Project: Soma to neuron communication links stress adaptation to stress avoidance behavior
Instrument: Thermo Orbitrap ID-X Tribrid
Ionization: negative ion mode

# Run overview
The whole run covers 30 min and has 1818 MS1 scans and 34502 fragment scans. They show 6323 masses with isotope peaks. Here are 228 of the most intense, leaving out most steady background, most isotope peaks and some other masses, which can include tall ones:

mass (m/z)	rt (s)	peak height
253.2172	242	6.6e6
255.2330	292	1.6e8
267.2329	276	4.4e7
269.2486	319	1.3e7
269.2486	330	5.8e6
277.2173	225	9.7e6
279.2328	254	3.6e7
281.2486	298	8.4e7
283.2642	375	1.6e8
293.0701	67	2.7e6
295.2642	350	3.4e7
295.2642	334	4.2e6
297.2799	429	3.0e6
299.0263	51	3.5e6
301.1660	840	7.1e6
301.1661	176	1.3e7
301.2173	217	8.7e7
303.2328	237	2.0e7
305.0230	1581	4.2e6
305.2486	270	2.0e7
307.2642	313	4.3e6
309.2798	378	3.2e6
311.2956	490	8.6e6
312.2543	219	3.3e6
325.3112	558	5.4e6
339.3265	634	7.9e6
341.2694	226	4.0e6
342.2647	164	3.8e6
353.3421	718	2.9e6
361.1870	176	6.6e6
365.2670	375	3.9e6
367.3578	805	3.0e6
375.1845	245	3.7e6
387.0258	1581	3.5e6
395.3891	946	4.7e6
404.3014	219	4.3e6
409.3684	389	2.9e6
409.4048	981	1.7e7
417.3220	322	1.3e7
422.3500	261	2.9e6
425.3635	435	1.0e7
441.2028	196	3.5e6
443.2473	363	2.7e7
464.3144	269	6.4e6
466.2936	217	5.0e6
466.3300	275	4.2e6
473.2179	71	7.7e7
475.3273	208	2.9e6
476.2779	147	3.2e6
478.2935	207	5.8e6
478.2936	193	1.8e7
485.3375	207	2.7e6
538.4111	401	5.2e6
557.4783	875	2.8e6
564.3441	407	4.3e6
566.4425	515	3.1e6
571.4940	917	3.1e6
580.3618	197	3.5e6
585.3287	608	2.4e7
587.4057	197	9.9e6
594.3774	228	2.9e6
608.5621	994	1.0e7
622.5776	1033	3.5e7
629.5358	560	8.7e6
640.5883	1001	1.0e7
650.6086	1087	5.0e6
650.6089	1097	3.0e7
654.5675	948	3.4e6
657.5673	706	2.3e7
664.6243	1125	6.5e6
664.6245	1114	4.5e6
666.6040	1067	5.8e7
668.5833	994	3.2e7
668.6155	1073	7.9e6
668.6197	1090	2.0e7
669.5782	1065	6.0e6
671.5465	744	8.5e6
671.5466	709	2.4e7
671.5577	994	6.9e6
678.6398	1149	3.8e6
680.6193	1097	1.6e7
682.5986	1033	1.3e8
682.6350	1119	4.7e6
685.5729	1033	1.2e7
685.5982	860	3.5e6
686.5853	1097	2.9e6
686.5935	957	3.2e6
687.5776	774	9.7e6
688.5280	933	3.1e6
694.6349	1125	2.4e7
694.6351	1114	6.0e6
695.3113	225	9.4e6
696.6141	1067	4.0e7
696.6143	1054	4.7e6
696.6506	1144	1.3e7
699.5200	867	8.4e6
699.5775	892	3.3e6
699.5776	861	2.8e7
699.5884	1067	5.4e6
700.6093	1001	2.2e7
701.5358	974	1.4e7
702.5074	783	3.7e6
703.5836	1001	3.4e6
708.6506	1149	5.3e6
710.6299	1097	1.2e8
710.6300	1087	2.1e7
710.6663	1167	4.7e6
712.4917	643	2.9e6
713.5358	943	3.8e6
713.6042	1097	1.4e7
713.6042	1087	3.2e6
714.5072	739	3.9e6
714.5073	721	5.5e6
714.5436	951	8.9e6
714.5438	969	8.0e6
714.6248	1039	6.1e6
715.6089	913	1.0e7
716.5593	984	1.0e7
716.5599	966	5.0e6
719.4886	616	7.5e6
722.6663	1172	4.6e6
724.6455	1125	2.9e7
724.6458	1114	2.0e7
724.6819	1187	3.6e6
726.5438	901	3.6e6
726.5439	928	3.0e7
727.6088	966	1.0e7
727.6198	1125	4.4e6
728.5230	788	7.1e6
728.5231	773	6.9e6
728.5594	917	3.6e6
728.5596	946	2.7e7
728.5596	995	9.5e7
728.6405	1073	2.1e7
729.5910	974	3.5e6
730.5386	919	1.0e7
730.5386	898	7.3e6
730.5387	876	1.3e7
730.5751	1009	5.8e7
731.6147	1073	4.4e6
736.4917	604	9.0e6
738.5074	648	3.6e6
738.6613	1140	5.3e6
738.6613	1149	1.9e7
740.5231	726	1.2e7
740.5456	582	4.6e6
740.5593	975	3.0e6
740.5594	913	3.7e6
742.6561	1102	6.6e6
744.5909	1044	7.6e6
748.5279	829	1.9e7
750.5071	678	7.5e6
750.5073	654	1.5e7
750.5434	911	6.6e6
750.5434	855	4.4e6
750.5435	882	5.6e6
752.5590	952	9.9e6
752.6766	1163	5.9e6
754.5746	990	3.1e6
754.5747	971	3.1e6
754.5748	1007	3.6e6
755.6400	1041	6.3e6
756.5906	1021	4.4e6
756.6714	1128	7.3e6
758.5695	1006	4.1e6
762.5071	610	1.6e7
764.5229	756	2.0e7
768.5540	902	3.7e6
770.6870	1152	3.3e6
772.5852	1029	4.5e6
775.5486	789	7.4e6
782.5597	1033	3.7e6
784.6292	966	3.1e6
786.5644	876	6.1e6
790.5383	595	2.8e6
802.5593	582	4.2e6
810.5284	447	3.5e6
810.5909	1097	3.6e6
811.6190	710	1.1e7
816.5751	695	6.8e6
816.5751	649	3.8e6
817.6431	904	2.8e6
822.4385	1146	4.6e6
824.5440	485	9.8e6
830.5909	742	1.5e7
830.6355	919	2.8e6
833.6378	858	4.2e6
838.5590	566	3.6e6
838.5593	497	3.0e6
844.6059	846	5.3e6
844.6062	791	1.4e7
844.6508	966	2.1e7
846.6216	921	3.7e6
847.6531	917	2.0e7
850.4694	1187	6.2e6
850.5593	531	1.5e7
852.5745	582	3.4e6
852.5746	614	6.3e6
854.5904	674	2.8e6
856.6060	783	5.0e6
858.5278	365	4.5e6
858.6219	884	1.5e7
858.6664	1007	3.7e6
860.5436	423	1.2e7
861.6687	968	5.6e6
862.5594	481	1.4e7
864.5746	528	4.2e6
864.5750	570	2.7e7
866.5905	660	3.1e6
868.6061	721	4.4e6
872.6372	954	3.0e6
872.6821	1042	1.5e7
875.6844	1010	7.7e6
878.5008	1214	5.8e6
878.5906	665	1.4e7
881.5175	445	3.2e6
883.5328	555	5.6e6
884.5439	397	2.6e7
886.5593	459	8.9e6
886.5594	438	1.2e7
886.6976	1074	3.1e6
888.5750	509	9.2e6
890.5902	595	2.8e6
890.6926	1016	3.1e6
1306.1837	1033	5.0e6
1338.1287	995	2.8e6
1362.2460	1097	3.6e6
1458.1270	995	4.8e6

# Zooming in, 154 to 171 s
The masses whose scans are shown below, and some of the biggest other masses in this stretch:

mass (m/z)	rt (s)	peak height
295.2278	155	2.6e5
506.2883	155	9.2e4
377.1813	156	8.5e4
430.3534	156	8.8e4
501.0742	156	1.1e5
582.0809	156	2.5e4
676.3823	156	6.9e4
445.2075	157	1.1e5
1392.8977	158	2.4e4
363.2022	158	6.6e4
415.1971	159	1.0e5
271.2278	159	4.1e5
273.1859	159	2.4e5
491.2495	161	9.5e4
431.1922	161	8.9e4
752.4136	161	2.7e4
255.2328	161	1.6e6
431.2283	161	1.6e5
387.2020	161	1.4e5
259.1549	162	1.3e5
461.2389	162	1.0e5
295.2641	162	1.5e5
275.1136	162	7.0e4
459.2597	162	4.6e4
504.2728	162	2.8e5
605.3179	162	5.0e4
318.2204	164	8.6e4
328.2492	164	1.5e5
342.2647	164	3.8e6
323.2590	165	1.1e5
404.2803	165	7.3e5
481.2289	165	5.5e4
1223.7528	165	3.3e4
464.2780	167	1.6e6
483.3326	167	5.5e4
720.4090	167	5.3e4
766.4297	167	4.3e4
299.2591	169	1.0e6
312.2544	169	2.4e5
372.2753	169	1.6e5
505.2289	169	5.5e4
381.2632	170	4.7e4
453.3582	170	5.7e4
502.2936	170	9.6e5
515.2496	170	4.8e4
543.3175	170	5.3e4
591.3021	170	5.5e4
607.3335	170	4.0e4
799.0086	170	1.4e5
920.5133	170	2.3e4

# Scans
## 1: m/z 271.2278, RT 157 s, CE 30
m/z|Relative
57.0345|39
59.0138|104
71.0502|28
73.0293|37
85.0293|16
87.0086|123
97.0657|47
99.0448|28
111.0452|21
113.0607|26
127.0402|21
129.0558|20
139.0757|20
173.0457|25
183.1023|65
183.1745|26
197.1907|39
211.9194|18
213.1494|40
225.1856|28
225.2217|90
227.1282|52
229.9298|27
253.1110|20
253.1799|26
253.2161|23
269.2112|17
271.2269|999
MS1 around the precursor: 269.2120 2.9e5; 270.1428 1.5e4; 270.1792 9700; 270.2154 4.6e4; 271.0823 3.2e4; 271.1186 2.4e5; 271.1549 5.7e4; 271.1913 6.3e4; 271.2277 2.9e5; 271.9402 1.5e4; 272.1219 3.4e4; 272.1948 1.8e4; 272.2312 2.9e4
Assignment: Composition C16H31O3-; not identified further. Confidence 0.99.
Fragment ions:
  271.2269: precursor
  225.2217: C15H29O- (loss of CH2O2)
  225.1856: C14H25O2- (loss of C2H6O)
  213.1494: C12H21O3- (loss of C4H10)
  197.1907: C13H25O- (loss of C3H6O2)
  183.1745: C12H23O- (loss of C4H8O2)
  139.0757: C8H11O2-
  129.0558: C6H9O3-
  113.0607: C6H9O2-
  111.0452: C6H7O2-
  99.0448: C5H7O2-
  97.0657: C6H9O-
  87.0086: C3H3O3-
  85.0293: C4H5O2-
  73.0293: C3H5O2-
  71.0502: C4H7O-
  59.0138: C2H3O2-
  57.0345: C3H5O-

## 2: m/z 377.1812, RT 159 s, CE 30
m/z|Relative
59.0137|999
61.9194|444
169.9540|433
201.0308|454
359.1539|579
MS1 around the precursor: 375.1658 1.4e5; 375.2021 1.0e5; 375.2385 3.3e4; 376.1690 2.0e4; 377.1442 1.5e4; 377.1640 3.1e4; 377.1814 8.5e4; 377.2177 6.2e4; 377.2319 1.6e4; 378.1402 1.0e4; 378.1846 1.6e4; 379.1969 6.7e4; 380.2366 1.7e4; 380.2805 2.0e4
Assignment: Best ion formula, uncertain: C17H29O9-. Much of the strong signal is not assigned to this ion. The spectrum may be mixed.

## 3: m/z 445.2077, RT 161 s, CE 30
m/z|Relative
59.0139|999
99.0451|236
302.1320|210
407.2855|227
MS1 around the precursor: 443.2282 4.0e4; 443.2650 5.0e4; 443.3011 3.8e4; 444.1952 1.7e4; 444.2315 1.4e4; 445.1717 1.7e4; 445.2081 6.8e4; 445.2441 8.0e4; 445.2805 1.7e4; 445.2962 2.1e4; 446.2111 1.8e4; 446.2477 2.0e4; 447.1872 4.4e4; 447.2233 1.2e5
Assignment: Best ion formula, uncertain: C21H33O10-. A better scan would help confirm this. Confidence 0.78. The spectrum may be mixed.
Fragment ions:
  99.0451: C5H7O2-
  59.0139: C2H3O2-

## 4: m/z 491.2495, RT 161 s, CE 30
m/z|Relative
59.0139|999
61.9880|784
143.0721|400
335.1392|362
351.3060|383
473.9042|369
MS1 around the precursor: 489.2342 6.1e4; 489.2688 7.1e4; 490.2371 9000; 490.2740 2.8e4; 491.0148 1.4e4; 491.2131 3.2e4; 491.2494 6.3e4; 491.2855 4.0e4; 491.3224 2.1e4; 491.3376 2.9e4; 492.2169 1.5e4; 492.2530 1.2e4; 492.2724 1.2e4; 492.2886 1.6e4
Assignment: Best ion formula, uncertain: C23H39O11-. This ion alone may not settle the call. Much of the strong signal is not assigned to this ion. The spectrum may be mixed.

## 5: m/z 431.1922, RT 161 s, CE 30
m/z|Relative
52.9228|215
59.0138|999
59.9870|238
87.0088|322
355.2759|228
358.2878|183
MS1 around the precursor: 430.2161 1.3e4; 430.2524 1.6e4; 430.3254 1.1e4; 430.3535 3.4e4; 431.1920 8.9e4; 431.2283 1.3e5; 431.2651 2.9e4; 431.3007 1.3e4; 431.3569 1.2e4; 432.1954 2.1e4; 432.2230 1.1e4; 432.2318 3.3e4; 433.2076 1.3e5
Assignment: Composition C20H31O10-; not identified further. A better scan would help confirm this. Confidence 0.93. The spectrum may be mixed.
Fragment ions:
  87.0088: C3H3O3-
  59.0138: C2H3O2-

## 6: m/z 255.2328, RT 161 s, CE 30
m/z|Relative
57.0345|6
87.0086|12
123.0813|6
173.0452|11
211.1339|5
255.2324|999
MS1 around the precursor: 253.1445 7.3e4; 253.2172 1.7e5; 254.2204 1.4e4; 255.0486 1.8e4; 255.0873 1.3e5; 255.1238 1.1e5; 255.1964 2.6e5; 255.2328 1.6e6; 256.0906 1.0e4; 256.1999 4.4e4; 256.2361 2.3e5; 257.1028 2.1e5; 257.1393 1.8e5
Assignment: Best ion formula, uncertain: C16H31O2-. A better scan would help confirm this.

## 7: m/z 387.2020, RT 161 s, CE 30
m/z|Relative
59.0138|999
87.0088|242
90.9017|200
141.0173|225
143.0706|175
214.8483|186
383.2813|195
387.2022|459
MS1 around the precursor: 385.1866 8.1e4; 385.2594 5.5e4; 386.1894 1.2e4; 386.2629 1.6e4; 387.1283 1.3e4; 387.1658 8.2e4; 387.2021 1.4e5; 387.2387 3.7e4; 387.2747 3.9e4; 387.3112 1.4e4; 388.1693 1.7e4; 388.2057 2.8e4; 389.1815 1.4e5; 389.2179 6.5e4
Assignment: Best ion formula, uncertain: C19H31O8-. Confidence 0.57. The spectrum may be mixed.
Fragment ions:
  387.2022: precursor
  143.0706: C7H11O3-
  87.0088: C3H3O3-
  59.0138: C2H3O2-

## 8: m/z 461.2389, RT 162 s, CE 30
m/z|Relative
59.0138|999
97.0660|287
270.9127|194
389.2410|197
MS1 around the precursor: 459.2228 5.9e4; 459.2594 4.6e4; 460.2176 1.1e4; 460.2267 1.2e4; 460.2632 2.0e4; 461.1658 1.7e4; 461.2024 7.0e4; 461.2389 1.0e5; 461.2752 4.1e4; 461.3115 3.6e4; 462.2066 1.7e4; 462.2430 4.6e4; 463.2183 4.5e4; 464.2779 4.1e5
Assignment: Best ion formula, uncertain: C22H37O10-. Confidence 0.89. The spectrum may be mixed.
Fragment ions:
  97.0660: C6H9O-
  59.0138: C2H3O2-

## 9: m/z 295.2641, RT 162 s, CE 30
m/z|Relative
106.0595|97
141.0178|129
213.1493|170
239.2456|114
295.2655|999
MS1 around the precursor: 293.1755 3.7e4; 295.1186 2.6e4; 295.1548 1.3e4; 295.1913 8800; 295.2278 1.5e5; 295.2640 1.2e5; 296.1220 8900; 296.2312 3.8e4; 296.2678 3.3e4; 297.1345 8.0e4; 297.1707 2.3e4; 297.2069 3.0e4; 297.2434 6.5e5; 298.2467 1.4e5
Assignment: Best ion formula, uncertain: C19H35O2-. A better scan would help confirm this. The spectrum may be mixed.

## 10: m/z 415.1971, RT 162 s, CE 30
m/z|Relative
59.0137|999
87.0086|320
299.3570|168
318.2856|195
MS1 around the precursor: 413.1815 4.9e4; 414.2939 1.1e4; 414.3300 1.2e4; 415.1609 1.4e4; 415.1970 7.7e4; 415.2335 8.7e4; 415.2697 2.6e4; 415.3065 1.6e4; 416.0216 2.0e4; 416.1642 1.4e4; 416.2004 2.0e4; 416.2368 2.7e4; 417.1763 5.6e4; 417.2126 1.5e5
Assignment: Best ion formula, uncertain: C20H31O9-. Confidence 0.83. The spectrum may be mixed.
Fragment ions:
  87.0086: C3H3O3-
  59.0137: C2H3O2-

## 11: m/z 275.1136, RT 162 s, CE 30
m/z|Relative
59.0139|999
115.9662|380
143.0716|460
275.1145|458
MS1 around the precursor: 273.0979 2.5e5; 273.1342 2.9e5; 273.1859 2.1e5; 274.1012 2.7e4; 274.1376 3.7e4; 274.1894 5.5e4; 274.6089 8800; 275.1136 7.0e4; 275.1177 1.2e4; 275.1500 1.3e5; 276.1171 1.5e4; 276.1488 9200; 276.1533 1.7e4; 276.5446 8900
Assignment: Best ion formula, uncertain: C12H19O7-. Confidence 0.76. The spectrum may be mixed.
Fragment ions:
  275.1145: precursor
  143.0716: C7H11O3-
  59.0139: C2H3O2-

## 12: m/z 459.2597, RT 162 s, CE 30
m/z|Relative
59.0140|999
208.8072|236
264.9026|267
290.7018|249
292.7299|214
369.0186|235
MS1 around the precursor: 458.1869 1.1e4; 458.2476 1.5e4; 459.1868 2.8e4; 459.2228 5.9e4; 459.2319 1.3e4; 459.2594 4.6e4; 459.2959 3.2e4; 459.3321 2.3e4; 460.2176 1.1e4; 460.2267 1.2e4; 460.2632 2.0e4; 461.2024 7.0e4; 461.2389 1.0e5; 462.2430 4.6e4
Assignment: Best ion formula, uncertain: C23H39O9-. A better scan would help confirm this. The spectrum may be mixed.

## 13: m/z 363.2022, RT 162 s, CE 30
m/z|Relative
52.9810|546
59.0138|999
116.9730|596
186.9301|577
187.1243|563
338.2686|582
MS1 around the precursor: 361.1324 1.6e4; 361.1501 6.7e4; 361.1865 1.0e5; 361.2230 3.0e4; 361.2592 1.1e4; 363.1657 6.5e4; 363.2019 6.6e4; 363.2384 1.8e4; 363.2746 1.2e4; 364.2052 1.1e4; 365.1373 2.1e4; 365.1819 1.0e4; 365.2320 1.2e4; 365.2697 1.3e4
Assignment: Composition C17H31O8-; not identified further. A better scan would help confirm this. Much of the strong signal is not assigned to this ion. The spectrum may be mixed.

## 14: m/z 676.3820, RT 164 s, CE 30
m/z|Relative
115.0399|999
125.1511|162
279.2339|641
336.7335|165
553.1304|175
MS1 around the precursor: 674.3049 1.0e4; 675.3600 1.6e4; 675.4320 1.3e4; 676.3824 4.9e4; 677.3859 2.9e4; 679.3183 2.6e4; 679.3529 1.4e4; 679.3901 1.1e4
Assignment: Tentative formulas, best first: C33H59NO11P-, score 0.33.

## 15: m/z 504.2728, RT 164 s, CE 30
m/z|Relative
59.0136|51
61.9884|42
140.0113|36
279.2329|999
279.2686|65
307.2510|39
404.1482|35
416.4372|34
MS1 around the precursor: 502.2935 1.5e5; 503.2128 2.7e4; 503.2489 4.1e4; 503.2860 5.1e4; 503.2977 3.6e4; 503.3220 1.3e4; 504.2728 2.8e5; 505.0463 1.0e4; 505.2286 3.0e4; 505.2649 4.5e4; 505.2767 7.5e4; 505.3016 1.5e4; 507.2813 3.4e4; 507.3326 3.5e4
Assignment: C24H43NO8P-; most likely C24H44NO8P as [M-H]-. No structure assigned. A better scan would help confirm this. Confidence 0.71.
Fragment ions:
  279.2686: C19H35O-
  279.2329: C18H31O2-
  59.0136: C2H3O2-

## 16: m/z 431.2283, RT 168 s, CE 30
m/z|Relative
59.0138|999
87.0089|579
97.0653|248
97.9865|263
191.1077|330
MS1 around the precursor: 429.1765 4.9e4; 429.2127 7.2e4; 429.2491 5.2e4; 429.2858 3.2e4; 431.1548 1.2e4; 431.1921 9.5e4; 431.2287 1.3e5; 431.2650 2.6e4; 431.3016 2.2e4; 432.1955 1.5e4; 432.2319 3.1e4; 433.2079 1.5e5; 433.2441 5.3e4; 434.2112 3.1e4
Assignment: Composition C21H35O9-; not identified further. Confidence 0.90.
Fragment ions:
  191.1077: C12H15O2-
  97.0653: C6H9O-
  87.0089: C3H3O3-
  59.0138: C2H3O2-

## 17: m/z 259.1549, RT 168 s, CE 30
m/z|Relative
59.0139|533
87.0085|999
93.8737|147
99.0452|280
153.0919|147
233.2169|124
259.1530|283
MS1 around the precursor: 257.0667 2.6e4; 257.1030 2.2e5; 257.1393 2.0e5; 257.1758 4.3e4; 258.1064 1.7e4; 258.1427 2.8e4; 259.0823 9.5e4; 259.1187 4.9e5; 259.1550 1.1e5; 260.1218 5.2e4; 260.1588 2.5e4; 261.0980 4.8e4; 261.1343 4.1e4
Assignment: Composition C13H23O5-; not identified further. Confidence 1.00.
Fragment ions:
  259.1530: precursor
  153.0919: C9H13O2-
  99.0452: C5H7O2-
  87.0085: C3H3O3-
  59.0139: C2H3O2-

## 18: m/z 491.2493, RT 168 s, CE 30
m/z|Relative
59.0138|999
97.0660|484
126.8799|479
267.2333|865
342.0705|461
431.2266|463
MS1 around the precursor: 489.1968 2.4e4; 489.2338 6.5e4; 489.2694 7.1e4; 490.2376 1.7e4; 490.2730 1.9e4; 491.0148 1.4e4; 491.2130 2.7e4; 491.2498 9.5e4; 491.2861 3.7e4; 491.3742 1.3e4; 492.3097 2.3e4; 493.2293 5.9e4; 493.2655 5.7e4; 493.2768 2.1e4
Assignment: Composition C23H39O11-; not identified further. This ion alone may not settle the call. Confidence 0.90.
Fragment ions:
  267.2333: C17H31O2-
  97.0660: C6H9O-
  59.0138: C2H3O2-

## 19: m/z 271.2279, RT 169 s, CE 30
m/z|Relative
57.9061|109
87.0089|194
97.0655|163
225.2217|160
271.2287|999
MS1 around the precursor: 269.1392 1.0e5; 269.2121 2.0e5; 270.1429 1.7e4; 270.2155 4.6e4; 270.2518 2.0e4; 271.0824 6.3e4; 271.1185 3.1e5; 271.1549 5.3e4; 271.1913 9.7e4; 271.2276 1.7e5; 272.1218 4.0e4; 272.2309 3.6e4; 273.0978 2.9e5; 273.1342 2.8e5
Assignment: Composition C16H31O3-; not identified further. Confidence 0.93.
Fragment ions:
  271.2287: precursor
  225.2217: C15H29O- (loss of CH2O2)
  97.0655: C6H9O-
  87.0089: C3H3O3-

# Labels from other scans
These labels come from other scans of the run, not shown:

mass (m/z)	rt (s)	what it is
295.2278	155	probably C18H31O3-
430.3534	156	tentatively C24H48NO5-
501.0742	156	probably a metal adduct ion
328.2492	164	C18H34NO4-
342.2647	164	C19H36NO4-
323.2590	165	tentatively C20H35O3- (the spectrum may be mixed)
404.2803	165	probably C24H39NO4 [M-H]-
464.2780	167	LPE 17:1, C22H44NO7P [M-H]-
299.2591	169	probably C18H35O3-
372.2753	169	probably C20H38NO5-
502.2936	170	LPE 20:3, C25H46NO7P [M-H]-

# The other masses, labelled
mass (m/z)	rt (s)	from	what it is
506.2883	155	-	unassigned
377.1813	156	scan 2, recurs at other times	tentatively C17H29O9- (the spectrum may be mixed) (perhaps background, or a peak's tail)
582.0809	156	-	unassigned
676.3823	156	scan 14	unassigned
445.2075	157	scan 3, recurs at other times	tentatively C21H33O10- (the spectrum may be mixed) (perhaps background, or a peak's tail)
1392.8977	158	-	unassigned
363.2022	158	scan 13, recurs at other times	probably C17H31O8- (the spectrum may be mixed) (perhaps background, or a peak's tail)
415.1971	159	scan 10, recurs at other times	tentatively C20H31O9- (the spectrum may be mixed) (perhaps background, or a peak's tail)
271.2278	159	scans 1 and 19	C16H31O3-
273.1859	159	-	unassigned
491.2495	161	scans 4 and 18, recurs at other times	tentatively C23H39O11- (the spectrum may be mixed) (perhaps background, or a peak's tail)
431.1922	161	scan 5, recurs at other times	probably C20H31O10- (the spectrum may be mixed) (perhaps background, or a peak's tail)
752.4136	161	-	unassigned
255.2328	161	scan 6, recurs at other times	tentatively C16H31O2- (perhaps background, or a peak's tail)
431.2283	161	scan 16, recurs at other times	C21H35O9- (perhaps background, or a peak's tail)
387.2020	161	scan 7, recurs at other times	tentatively C19H31O8- (the spectrum may be mixed) (perhaps background, or a peak's tail)
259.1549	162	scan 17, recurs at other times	C13H23O5- (perhaps background, or a peak's tail)
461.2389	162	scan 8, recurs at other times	tentatively C22H37O10- (the spectrum may be mixed) (perhaps background, or a peak's tail)
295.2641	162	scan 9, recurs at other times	tentatively C19H35O2- (the spectrum may be mixed) (perhaps background, or a peak's tail)
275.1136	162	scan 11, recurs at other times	tentatively C12H19O7- (the spectrum may be mixed) (perhaps background, or a peak's tail)
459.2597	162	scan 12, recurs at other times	tentatively C23H39O9- (the spectrum may be mixed) (perhaps background, or a peak's tail)
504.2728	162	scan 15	probably C24H44NO8P [M-H]-
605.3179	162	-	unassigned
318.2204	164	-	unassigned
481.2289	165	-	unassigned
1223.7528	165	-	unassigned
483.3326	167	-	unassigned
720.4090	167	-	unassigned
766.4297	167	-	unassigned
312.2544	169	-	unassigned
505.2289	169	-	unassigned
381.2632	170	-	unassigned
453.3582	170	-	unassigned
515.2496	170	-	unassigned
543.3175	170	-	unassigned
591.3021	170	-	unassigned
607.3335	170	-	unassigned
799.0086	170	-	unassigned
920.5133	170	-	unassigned